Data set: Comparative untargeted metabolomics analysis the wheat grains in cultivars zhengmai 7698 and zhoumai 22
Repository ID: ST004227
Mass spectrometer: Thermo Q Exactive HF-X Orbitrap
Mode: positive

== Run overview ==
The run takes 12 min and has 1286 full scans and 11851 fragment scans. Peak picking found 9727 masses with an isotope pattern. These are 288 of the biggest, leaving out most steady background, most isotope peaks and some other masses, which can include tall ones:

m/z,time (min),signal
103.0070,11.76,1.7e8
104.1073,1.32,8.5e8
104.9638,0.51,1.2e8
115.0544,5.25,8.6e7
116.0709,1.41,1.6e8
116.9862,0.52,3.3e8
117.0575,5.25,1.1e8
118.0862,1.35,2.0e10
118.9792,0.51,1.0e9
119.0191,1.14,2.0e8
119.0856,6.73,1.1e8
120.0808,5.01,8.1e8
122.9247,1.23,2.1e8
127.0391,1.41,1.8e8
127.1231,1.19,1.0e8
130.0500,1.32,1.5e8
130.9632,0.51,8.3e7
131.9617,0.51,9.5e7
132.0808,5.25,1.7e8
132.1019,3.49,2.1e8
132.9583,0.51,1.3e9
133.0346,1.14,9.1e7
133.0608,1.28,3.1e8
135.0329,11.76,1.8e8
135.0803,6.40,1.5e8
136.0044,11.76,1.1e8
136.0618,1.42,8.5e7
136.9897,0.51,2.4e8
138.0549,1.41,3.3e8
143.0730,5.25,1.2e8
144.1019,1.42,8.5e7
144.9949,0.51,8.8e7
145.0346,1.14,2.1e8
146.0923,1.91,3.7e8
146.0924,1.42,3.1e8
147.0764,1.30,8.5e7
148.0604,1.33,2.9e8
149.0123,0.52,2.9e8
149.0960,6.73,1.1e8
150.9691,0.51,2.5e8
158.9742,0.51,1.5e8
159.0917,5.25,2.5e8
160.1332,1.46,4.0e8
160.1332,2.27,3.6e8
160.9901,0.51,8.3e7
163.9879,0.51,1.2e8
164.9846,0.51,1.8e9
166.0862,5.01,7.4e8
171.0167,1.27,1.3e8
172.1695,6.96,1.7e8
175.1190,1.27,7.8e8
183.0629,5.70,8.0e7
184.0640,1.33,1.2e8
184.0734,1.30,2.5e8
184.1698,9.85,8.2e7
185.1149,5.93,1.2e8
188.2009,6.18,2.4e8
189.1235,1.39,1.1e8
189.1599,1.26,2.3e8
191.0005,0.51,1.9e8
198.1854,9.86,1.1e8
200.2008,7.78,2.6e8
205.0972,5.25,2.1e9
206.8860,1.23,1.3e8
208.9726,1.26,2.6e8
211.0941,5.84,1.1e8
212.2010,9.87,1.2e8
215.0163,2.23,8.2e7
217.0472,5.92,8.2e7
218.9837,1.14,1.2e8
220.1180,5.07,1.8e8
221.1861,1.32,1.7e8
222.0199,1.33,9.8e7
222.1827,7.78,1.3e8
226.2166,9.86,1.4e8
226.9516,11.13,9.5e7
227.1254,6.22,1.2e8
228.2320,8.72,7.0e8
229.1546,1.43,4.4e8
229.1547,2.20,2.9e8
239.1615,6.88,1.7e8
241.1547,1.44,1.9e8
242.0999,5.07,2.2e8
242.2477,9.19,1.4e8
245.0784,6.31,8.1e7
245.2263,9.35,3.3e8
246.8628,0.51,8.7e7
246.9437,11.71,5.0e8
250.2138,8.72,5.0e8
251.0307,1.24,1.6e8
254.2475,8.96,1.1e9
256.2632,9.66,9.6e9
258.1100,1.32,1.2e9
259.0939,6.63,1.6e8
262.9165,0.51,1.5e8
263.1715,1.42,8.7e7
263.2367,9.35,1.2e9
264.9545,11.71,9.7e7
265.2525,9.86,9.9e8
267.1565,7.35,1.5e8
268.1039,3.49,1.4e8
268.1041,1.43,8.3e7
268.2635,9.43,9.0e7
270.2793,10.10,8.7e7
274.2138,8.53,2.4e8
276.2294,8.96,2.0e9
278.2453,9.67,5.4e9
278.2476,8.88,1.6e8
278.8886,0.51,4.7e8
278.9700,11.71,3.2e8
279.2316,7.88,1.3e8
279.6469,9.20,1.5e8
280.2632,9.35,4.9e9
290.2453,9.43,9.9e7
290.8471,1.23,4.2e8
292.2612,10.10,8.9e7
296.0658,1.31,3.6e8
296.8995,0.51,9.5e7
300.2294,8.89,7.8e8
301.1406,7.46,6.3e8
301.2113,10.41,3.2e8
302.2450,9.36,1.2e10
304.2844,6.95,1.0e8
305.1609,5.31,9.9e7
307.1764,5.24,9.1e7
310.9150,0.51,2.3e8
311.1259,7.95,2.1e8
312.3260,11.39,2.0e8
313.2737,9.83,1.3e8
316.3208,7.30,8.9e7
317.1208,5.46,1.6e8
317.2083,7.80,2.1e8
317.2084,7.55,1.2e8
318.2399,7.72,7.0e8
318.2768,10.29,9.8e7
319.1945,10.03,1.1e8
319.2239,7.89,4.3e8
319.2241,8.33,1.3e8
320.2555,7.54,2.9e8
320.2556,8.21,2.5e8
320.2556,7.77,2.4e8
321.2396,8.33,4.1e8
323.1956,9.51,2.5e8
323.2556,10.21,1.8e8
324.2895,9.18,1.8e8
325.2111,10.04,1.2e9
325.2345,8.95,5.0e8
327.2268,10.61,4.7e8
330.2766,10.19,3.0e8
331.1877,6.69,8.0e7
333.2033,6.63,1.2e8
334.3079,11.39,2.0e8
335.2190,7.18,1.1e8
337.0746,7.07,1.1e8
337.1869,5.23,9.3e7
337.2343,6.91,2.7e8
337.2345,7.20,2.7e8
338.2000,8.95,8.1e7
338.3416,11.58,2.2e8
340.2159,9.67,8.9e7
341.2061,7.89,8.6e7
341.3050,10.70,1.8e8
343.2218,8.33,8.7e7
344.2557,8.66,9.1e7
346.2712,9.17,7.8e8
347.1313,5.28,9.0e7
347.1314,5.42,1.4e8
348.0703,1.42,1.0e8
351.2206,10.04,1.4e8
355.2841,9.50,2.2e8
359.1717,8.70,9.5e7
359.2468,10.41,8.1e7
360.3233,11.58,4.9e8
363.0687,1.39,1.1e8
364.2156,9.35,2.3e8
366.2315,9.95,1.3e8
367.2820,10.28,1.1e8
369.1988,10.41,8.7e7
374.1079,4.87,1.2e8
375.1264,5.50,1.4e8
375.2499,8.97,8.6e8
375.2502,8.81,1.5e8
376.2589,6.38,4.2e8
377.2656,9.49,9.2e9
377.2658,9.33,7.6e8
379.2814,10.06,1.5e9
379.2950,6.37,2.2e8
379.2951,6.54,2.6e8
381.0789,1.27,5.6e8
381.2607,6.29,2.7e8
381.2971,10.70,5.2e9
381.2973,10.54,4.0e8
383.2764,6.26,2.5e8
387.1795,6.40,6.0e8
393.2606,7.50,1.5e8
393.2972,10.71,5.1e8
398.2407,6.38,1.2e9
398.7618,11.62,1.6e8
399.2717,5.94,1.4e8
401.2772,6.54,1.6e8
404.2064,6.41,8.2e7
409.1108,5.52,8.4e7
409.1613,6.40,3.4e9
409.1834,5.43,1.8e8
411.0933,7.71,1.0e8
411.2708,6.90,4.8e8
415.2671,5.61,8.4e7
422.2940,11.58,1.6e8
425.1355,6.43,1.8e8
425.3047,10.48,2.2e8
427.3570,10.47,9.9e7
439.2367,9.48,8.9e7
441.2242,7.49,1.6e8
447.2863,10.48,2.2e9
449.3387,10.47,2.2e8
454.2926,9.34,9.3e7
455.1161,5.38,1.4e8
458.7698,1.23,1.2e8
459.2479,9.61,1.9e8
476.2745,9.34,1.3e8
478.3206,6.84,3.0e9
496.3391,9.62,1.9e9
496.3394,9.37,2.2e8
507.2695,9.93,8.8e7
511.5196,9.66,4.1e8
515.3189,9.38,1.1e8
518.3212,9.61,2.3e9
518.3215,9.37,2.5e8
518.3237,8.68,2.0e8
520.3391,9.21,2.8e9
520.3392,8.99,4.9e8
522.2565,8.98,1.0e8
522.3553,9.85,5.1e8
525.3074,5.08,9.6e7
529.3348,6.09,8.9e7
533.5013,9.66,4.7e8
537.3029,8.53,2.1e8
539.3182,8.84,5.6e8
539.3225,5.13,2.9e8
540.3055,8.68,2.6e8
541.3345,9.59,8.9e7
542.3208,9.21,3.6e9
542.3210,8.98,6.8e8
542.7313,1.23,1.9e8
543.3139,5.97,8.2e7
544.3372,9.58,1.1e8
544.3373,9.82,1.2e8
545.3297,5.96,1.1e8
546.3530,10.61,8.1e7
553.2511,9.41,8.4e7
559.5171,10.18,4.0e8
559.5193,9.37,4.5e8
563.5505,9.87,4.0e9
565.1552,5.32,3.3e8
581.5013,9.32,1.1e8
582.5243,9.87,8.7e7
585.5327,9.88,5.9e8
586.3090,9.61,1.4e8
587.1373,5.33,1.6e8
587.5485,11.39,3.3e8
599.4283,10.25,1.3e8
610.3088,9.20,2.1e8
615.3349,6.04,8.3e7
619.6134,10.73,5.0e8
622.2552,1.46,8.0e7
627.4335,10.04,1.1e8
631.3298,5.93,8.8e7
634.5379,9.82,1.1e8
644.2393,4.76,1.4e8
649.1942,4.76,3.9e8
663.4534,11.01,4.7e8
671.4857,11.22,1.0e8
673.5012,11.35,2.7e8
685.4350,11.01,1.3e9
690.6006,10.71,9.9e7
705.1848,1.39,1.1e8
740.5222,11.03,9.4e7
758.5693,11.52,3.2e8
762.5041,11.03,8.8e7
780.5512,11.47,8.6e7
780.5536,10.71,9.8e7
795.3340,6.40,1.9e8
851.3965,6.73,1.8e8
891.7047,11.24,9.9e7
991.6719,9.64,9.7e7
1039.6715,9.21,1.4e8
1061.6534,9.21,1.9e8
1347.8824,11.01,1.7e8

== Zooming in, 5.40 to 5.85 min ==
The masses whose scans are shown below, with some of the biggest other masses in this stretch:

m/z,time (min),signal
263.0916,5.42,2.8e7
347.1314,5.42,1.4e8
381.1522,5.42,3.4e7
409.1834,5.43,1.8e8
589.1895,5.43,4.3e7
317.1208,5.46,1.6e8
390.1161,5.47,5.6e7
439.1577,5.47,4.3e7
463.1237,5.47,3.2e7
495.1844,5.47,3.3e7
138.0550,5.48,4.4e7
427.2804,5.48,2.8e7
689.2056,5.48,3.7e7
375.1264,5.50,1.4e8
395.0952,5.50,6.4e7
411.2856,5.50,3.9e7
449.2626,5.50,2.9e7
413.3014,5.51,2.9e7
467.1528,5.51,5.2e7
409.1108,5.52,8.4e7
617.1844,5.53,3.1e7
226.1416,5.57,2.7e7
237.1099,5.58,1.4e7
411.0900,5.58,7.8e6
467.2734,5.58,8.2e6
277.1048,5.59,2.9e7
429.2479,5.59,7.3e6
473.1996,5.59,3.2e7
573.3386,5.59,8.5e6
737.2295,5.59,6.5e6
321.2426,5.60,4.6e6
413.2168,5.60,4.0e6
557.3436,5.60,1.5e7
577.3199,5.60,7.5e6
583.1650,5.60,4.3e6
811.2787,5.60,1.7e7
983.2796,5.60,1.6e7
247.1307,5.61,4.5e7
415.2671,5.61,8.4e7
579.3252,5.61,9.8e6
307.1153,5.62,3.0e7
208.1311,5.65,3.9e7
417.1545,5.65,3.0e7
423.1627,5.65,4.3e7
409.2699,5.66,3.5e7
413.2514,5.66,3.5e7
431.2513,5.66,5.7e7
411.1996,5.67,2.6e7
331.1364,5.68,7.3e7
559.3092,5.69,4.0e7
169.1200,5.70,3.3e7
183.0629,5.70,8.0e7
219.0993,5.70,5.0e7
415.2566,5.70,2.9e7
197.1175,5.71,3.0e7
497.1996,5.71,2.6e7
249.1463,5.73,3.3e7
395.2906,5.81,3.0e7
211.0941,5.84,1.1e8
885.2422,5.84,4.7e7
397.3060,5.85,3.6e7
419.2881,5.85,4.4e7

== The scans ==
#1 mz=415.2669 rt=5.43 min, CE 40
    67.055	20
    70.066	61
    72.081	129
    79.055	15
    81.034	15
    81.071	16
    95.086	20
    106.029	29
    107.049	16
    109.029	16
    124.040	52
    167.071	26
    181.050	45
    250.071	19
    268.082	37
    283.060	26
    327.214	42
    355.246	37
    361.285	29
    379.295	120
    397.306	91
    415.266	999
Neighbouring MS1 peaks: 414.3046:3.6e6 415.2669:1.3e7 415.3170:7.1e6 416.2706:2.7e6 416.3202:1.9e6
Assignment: Neutral losses: C2H4O2 to 355.246. Small ions: 124.040 C6H6NO2+, 109.029 C6H5O2+, 107.049 C7H7O+, 95.086 C7H11+, 81.071 C6H9+, 81.034 C5H5O+, 79.055 C6H7+, 72.081 C4H10N+, 70.066 C4H8N+, 67.055 C5H7+. Often a marker: 70.066 (proline immonium); isomers are possible. No confident formula. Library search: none.

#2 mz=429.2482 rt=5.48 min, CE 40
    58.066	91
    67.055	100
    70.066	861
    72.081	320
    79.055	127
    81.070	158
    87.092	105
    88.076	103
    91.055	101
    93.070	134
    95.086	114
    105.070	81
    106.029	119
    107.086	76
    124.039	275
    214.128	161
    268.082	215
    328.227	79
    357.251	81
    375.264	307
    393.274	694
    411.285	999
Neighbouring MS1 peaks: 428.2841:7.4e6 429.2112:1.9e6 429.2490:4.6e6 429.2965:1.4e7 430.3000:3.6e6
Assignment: Small ions: 124.039 C6H6NO2+, 107.086 C8H11+, 105.070 C8H9+, 95.086 C7H11+, 93.070 C7H9+, 91.055 C7H7+, 88.076 C4H10NO+, 87.092 C4H11N2+, 81.070 C6H9+, 79.055 C6H7+, 72.081 C4H10N+, 70.066 C4H8N+, 67.055 C5H7+, 58.066 C3H8N+. Often a marker: 70.066 (proline immonium); isomers are possible. No confident formula. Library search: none. The spectrum may be mixed.

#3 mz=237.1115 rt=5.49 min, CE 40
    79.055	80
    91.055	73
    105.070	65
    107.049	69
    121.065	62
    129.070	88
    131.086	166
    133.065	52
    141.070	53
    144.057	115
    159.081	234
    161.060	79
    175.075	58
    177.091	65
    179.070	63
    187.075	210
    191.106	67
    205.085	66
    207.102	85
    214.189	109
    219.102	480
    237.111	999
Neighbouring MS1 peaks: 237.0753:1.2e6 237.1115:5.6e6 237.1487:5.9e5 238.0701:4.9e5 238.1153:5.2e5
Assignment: Ion formula C13H17O4+; adduct and structure open. This scan alone may not settle the call.
Peaks: 237.111: precursor | 219.102: C13H15O3+ | 207.102: C12H15O3+ | 187.075: C12H11O2+ | 179.070: C10H11O3+ | 177.091: C11H13O2+ | 175.075: C11H11O2+ | 161.060: C10H9O2+ | 159.081: C11H11O+ | 144.057: C10H8O+• | 141.070: C11H9+ | 133.065: C9H9O+ | 131.086: C10H11+ | 129.070: C10H9+ | 121.065: C8H9O+ | 107.049: C7H7O+ | 105.070: C8H9+ | 91.055: C7H7+ | 79.055: C6H7+

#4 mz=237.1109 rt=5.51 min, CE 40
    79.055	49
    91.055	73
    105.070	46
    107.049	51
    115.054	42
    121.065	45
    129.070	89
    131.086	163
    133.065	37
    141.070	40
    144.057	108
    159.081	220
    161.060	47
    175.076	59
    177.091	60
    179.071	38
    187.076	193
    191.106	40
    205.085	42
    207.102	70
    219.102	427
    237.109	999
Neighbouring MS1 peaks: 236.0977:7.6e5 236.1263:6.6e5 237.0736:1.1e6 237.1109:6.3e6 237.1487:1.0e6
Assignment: Neutral losses: H2O to 219.102, CH2O to 207.102, C2H4O2 to 177.091. Small ions: 131.086 C10H11+, 129.070 C10H9+, 121.065 C8H9O+, 115.054 C9H7+, 107.049 C7H7O+, 105.070 C8H9+, 91.055 C7H7+, 79.055 C6H7+. Often a marker: 91.055 (benzyl or tropylium); isomers are possible. No confident formula. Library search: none.

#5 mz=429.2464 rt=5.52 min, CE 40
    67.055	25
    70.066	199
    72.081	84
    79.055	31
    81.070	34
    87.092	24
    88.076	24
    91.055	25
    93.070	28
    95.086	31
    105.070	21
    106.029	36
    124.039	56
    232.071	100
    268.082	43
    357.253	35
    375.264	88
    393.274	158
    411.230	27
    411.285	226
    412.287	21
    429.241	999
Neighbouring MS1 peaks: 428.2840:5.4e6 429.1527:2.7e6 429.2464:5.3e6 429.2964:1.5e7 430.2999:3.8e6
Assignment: Small ions: 124.039 C6H6NO2+, 105.070 C8H9+, 95.086 C7H11+, 93.070 C7H9+, 91.055 C7H7+, 88.076 C4H10NO+, 87.092 C4H11N2+, 81.070 C6H9+, 79.055 C6H7+, 72.081 C4H10N+, 70.066 C4H8N+, 67.055 C5H7+. Often a marker: 70.066 (proline immonium); isomers are possible. No confident formula. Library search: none. The spectrum may be mixed.

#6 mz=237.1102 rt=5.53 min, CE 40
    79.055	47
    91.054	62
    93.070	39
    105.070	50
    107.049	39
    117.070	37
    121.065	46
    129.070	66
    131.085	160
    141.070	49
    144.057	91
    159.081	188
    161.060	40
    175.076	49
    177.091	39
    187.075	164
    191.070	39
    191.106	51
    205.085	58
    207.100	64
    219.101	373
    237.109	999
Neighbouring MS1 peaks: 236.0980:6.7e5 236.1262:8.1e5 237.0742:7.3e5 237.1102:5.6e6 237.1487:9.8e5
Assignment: Neutral losses: H2O to 219.101, CH2O to 207.100, CH4O to 205.085, CH2O2 to 191.106. Small ions: 131.085 C10H11+, 121.065 C8H9O+, 93.070 C7H9+, 79.055 C6H7+. No confident formula. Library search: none.

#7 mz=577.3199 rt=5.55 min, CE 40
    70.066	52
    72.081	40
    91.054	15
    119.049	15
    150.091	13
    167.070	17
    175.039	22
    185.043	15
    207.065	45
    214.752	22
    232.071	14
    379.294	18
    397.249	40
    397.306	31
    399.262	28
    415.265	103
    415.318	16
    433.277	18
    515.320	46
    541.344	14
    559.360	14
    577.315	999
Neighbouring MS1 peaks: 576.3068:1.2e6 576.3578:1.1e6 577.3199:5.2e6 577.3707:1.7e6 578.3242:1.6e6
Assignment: Neutral losses: HCl to 541.344. Small ions: 91.054 C7H7+, 72.081 C4H10N+, 70.066 C4H8N+. Often a marker: 70.066 (proline immonium); isomers are possible. No confident formula. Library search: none.

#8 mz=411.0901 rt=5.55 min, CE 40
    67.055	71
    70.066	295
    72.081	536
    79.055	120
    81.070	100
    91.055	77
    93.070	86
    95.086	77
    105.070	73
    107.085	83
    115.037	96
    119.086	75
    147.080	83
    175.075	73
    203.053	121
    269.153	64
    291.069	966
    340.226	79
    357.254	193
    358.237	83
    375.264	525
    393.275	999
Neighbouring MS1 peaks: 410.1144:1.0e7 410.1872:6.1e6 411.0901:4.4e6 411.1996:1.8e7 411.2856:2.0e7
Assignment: Small ions: 119.086 C9H11+, 107.085 C8H11+, 105.070 C8H9+, 95.086 C7H11+, 93.070 C7H9+, 91.055 C7H7+, 81.070 C6H9+, 79.055 C6H7+, 72.081 C4H10N+, 70.066 C4H8N+, 67.055 C5H7+. Often a marker: 70.066 (proline immonium); isomers are possible. No confident formula. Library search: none. The spectrum may be mixed.

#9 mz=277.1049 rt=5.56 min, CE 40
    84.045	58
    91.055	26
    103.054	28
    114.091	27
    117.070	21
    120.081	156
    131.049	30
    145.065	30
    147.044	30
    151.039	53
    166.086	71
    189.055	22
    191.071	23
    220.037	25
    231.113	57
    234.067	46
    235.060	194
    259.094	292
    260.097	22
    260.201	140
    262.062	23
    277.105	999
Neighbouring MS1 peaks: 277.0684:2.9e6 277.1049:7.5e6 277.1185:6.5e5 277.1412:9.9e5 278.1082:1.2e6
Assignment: Neutral losses: H2O to 259.094. Small ions: 120.081 C8H10N+, 117.070 C9H9+, 114.091 C6H12NO+, 103.054 C8H7+, 91.055 C7H7+, 84.045 C4H6NO+. Often a marker: 120.081 (phenylalanine immonium), 84.045 (glutamate or glutamine fragment); isomers are possible. No confident formula. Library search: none.

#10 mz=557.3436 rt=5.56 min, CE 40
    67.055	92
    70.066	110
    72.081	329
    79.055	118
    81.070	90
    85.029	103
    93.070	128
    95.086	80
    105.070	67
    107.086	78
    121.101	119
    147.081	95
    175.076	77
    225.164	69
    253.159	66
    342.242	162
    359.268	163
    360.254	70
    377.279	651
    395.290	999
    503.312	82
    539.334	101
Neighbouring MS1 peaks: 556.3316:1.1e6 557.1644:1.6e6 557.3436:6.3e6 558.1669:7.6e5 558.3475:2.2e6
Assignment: Neutral losses: H2O to 539.334. Formula candidates: C28H49N2O9+, score 0.81. If right, neutral C28H48N2O9, [M+H]+. Assuming C28H49N2O9+: assigned product ions: 539.334 C28H47N2O8+, 503.312 C28H43N2O6+, 395.290 C22H39N2O4+, 360.254 C22H34NO3+, 253.159 C18H21O+, 225.164 C17H21+, 175.076 C11H11O2+, 147.081 C10H11O+, 121.101 C9H13+, 107.086 C8H11+, 105.070 C8H9+, 95.086 C7H11+, 93.070 C7H9+, 85.029 C4H5O2+, 81.070 C6H9+, 79.055 C6H7+, 72.081 C4H10N+, 70.066 C4H8N+, 67.055 C5H7+. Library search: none.

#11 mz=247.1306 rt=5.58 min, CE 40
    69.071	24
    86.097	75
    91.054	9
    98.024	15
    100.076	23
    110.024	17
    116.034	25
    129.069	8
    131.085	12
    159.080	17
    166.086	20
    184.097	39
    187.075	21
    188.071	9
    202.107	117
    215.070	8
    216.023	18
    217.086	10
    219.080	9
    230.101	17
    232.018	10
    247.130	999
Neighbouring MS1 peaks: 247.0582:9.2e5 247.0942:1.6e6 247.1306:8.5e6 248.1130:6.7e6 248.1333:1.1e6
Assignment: Small ions: 116.034 C4H6NO3+, 100.076 C5H10NO+, 98.024 C4H4NO2+, 91.054 C7H7+, 86.097 C5H12N+, 69.071 C5H9+. Often a marker: 86.097 (leucine or isoleucine immonium); isomers are possible. No confident formula. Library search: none.

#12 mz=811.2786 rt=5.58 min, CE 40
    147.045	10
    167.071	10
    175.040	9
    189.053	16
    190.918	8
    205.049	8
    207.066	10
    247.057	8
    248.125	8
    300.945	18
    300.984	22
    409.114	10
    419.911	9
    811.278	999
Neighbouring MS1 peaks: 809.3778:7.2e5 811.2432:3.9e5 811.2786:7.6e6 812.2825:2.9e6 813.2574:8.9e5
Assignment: Best ion formula, uncertain: C39H48NaO17+.
Peaks: 811.278: precursor | 409.114: C19H21O10+ | 207.066: C11H11O4+ | 189.053: C9H10NaO3+ | 175.040: C10H7O3+ | 167.071: C9H11O3+ | 147.045: C9H7O2+
Chance of each structure for C39H48O17 [M+Na]+: COc1cc(C=CC(=O)OCC2OC(OCC3C(CO)Cc4cc(OC)c(O)c(OC)c4C3c3cc(OC)c(O)c(OC)c3)C(O)C(O)C2O)cc(OC)c1O (0.13) | COc1cc(C=CC(=O)OCC2OC(OCC3C(OC)Cc4cc(OC)c(O)c(OC)c4C3c3cc(OC)c(O)c(OC)c3)C(O)C(O)C2O)cc(OC)c1O (0.07) | COc1cc(C=CC(=O)OCC2OC(OCC3C(Cc4cc(OC)c(O)c(OC)c4)COC3c3cc(OC)c(O)c(OC)c3)C(O)C(O)C2O)cc(OC)c1O (0.06) | none of these (0.74)

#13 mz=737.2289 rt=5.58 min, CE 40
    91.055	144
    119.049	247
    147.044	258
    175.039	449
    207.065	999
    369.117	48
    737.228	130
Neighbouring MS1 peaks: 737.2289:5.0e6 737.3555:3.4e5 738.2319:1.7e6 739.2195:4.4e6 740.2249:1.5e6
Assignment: Likely 3',6-Disinapoylsucrose, COc1cc(C=CC(=O)OCC2OC(OC3(CO)OC(CO)C(O)C3OC(=O)C=Cc3cc(OC)c(O)c(OC)c3)C(O)C(O)C2O)cc(OC)c1O or a close isomer (C34H42O19, [M+H-H2O]+). Class: Cinnamic acids and derivatives.
Peaks: 737.228: precursor | 207.065: C11H11O4+ | 175.039: C10H7O3+ | 147.044: C9H7O2+ | 119.049: C8H7O+ | 91.055: C7H7+

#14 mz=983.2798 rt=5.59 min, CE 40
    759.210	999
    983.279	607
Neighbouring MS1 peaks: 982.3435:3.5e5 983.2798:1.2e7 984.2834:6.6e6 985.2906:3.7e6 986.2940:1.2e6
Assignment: Tentatively COc1cc(C=CC(=O)OC2OC(COC3OC(CO)C(O)C(O)C3OC(=O)C=Cc3cc(OC)c(O)c(OC)c3)C(O)C(O)C2OC(=O)C=Cc2cc(OC)c(O)c(OC)c2)cc(OC)c1O or a related isomer (C45H52O23, [M+Na]+). Class: Cinnamic acids and derivatives.
Peaks: 983.279: precursor | 759.210: C34H40NaO18+
Chance of each structure for C45H52O23 [M+Na]+: COc1cc(C=CC(=O)OC2OC(COC3OC(CO)C(O)C(O)C3OC(=O)C=Cc3cc(OC)c(O)c(OC)c3)C(O)C(O)C2OC(=O)C=Cc2cc(OC)c(O)c(OC)c2)cc(OC)c1O (0.29) | COc1cc(C=CC(=O)OCC2OC(OC3(CO)OC(CO)C(OC(=O)C=Cc4cc(OC)c(O)c(OC)c4)C3OC(=O)C=Cc3cc(OC)c(O)c(OC)c3)C(O)C(O)C2O)cc(OC)c1O (0.05) | COc1cc(C=CC(=O)OCC2OC(OCC3OC(OC(=O)C=Cc4cc(OC)c(O)c(OC)c4)C(OC(=O)C=Cc4cc(OC)c(O)c(OC)c4)C(O)C3O)C(O)C(O)C2O)cc(OC)c1O (0.04) | COc1cc(C=CC(=O)OCC2OC(OC3(CO)OC(COC(=O)C=Cc4cc(OC)c(O)c(OC)c4)C(O)C3OC(=O)C=Cc3cc(OC)c(O)c(OC)c3)C(O)C(O)C2O)cc(OC)c1O (0.03) | none of these (0.59)

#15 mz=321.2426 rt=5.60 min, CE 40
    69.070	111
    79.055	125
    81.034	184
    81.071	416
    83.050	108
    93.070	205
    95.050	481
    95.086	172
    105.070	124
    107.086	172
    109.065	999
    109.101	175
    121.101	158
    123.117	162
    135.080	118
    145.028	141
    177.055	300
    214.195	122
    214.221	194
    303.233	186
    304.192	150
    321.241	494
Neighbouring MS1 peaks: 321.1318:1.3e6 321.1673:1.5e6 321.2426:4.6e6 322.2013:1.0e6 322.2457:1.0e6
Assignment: Ion C20H33O3+, likely [M+H]+ of C20H32O3; structure open. The spectrum may be mixed.
Peaks: 321.241: precursor | 303.233: C20H31O2+ | 135.080: C9H11O+ | 123.117: C9H15+ | 121.101: C9H13+ | 109.101: C8H13+ | 109.065: C7H9O+ | 107.086: C8H11+ | 105.070: C8H9+ | 95.086: C7H11+ | 95.050: C6H7O+ | 93.070: C7H9+ | 83.050: C5H7O+ | 81.071: C6H9+ | 81.034: C5H5O+ | 79.055: C6H7+ | 69.070: C5H9+

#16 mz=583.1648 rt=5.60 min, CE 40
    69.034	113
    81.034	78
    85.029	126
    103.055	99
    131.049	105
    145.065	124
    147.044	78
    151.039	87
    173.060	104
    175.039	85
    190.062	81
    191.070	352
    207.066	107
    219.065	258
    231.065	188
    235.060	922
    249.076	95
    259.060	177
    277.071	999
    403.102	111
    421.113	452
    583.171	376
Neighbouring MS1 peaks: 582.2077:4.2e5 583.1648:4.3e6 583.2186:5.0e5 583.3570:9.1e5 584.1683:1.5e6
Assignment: Best ion formula, uncertain: C26H31O15+.
Peaks: 583.171: precursor | 421.113: C20H21O10+ | 403.102: C20H19O9+ | 277.071: C14H13O6+ | 259.060: C14H11O5+ | 249.076: C13H13O5+ | 235.060: C12H11O5+ | 231.065: C13H11O4+ | 219.065: C12H11O4+ | 207.066: C11H11O4+ | 191.070: C11H11O3+ | 175.039: C10H7O3+ | 173.060: C11H9O2+ | 151.039: C8H7O3+ | 147.044: C9H7O2+ | 145.065: C10H9O+ | 131.049: C9H7O+ | 103.055: C8H7+ | 85.029: C4H5O2+ | 81.034: C5H5O+ | 69.034: C4H5O+

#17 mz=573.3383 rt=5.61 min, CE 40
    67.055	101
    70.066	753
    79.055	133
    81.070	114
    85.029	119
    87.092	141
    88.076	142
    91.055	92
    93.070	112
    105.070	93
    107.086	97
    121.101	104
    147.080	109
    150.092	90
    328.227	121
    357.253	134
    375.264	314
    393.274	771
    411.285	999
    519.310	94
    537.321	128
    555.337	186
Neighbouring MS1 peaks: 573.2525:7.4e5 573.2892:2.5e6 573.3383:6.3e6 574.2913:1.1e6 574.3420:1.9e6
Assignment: Neutral losses: C6H10O5 to 411.285. Small ions: 150.092 C9H12NO+, 121.101 C9H13+, 107.086 C8H11+, 105.070 C8H9+, 93.070 C7H9+, 91.055 C7H7+, 88.076 C4H10NO+, 87.092 C4H11N2+, 85.029 C4H5O2+, 81.070 C6H9+, 79.055 C6H7+, 70.066 C4H8N+, 67.055 C5H7+. Often a marker: 70.066 (proline immonium); isomers are possible. No confident formula. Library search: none.

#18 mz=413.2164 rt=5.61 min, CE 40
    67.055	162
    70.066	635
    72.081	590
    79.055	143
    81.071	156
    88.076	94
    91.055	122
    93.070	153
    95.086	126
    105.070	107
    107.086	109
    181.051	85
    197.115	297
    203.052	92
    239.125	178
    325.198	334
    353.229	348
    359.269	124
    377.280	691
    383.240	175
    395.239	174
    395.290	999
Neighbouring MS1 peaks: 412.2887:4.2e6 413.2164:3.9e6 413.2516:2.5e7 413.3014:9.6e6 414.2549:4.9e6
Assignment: Small ions: 107.086 C8H11+, 105.070 C8H9+, 95.086 C7H11+, 93.070 C7H9+, 91.055 C7H7+, 88.076 C4H10NO+, 81.071 C6H9+, 79.055 C6H7+, 72.081 C4H10N+, 70.066 C4H8N+, 67.055 C5H7+. Often a marker: 70.066 (proline immonium); isomers are possible. No confident formula. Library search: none. The spectrum may be mixed.

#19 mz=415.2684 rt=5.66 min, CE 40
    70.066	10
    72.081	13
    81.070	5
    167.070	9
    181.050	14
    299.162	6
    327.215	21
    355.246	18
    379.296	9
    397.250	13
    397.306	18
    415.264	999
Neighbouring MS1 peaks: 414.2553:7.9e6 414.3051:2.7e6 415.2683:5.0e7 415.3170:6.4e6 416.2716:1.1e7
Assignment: Small ions: 81.070 C6H9+, 72.081 C4H10N+, 70.066 C4H8N+. Often a marker: 70.066 (proline immonium); isomers are possible. No confident formula. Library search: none.

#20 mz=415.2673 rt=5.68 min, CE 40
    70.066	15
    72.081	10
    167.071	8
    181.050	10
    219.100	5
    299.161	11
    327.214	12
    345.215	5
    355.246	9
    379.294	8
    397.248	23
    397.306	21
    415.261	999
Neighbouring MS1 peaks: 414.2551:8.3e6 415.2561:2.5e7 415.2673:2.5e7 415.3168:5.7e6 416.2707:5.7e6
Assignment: Neutral losses: C2H4O2 to 355.246. Small ions: 167.071 C9H11O3+, 72.081 C4H10N+, 70.066 C4H8N+. Often a marker: 70.066 (proline immonium); isomers are possible. No confident formula. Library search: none. The spectrum may be mixed.

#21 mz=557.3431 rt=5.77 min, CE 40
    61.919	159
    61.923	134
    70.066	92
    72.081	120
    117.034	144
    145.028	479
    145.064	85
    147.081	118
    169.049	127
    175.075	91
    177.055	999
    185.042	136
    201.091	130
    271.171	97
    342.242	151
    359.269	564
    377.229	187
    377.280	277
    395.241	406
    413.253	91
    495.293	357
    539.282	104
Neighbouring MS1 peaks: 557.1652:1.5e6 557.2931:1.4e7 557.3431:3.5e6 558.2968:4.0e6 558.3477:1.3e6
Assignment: Small ions: 72.081 C4H10N+, 70.066 C4H8N+. No confident formula. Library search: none. The spectrum may be mixed.

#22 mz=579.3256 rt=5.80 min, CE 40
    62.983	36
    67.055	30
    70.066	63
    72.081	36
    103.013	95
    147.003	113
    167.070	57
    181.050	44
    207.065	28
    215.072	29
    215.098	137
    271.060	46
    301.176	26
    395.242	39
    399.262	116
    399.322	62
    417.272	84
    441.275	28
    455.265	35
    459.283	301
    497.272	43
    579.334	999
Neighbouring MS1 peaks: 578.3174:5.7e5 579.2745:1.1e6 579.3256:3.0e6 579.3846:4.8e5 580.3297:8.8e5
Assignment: Neutral losses: C6H12O6 to 399.262. Small ions: 72.081 C4H10N+, 70.066 C4H8N+. Often a marker: 70.066 (proline immonium); isomers are possible. No confident formula. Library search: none.

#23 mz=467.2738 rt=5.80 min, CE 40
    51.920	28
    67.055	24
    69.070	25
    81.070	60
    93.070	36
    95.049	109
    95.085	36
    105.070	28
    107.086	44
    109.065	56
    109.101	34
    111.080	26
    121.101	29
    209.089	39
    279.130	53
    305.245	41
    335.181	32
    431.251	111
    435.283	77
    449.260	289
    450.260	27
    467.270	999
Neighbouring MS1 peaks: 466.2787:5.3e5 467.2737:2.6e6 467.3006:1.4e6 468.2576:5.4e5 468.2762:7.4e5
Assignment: Small ions: 109.101 C8H13+, 109.065 C7H9O+, 107.086 C8H11+, 105.070 C8H9+, 95.085 C7H11+, 95.049 C6H7O+, 93.070 C7H9+, 81.070 C6H9+, 69.070 C5H9+, 67.055 C5H7+. No confident formula. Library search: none.

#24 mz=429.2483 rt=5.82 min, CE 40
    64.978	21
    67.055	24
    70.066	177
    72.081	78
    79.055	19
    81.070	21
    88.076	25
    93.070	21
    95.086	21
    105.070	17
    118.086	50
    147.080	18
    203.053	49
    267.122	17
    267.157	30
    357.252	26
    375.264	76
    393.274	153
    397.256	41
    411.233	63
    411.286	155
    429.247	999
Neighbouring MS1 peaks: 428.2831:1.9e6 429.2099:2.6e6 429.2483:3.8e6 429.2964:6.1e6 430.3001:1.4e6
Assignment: Small ions: 118.086 C5H12NO2+, 105.070 C8H9+, 95.086 C7H11+, 93.070 C7H9+, 88.076 C4H10NO+, 81.070 C6H9+, 79.055 C6H7+, 72.081 C4H10N+, 70.066 C4H8N+, 67.055 C5H7+. Often a marker: 70.066 (proline immonium); isomers are possible. No confident formula. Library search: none. The spectrum may be mixed.

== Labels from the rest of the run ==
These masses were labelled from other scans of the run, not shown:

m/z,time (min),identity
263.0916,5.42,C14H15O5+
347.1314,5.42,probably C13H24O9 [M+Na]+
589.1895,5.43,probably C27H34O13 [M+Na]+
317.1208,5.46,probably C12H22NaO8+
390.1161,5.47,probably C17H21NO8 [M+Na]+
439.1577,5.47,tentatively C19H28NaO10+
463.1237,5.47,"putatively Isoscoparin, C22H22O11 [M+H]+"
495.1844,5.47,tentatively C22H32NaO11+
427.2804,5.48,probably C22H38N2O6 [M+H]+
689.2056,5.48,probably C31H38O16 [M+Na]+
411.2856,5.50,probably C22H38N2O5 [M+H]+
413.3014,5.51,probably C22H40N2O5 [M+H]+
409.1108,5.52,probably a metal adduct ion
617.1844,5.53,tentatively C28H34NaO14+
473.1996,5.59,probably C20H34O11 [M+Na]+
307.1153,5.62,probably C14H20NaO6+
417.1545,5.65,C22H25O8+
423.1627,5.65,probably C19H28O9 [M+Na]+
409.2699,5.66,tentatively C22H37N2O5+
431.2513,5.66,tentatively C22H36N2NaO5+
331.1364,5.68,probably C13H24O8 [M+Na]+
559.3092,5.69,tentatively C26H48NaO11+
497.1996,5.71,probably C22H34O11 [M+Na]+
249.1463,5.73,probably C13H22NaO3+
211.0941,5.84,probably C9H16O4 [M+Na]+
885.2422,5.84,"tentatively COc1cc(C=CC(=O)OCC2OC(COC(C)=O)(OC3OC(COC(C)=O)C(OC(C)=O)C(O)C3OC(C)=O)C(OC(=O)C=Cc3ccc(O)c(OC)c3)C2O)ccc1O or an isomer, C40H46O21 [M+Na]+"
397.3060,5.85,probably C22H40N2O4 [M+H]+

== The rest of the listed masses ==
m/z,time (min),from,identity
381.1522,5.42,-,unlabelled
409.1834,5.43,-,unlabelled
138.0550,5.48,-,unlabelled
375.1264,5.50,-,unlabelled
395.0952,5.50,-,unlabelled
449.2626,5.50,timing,probably [M+Na]+ of the molecule that gives 427.2804 (C22H38N2O6)
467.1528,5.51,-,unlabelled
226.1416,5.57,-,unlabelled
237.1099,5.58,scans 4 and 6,unlabelled
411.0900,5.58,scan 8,unlabelled
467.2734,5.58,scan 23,unlabelled
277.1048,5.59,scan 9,unlabelled
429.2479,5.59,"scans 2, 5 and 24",unlabelled
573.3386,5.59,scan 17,unlabelled
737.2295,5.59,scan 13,"likely 3',6-Disinapoylsucrose or an isomer, C34H42O19 [M+H-H2O]+"
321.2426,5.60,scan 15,probably C20H32O3 [M+H]+ (the spectrum may be mixed)
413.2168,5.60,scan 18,unlabelled
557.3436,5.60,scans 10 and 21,unlabelled
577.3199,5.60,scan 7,unlabelled
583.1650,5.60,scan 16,tentatively C26H31O15+
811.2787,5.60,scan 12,tentatively C39H48NaO17+
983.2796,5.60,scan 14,"tentatively COc1cc(C=CC(=O)OC2OC(COC3OC(CO)C(O)C(O)C3OC(=O)C=Cc3cc(OC)c(O)c(OC)c3)C(O)C(O)C2OC(=O)C=Cc2cc(OC)c(O)c(OC)c2)cc(OC)c1O or an isomer, C45H52O23 [M+Na]+"
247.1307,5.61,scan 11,unlabelled
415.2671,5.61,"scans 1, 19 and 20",unlabelled
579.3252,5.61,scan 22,unlabelled
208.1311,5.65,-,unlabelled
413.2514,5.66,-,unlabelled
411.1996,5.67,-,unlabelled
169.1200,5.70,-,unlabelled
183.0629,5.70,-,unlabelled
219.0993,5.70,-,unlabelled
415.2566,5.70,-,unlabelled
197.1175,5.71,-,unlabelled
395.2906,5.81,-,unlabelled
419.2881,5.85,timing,probably [M+Na]+ of the molecule that gives 397.3060 (C22H40N2O4)

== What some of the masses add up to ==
- At 5.48 min, 2 masses probably come from one molecule, C22H38N2O6: 427.2804 [M+H]+ and 449.2626 [M+Na]+.
- At 5.85 min, 2 masses probably come from one molecule, C22H40N2O4: 397.3060 [M+H]+ and 419.2881 [M+Na]+.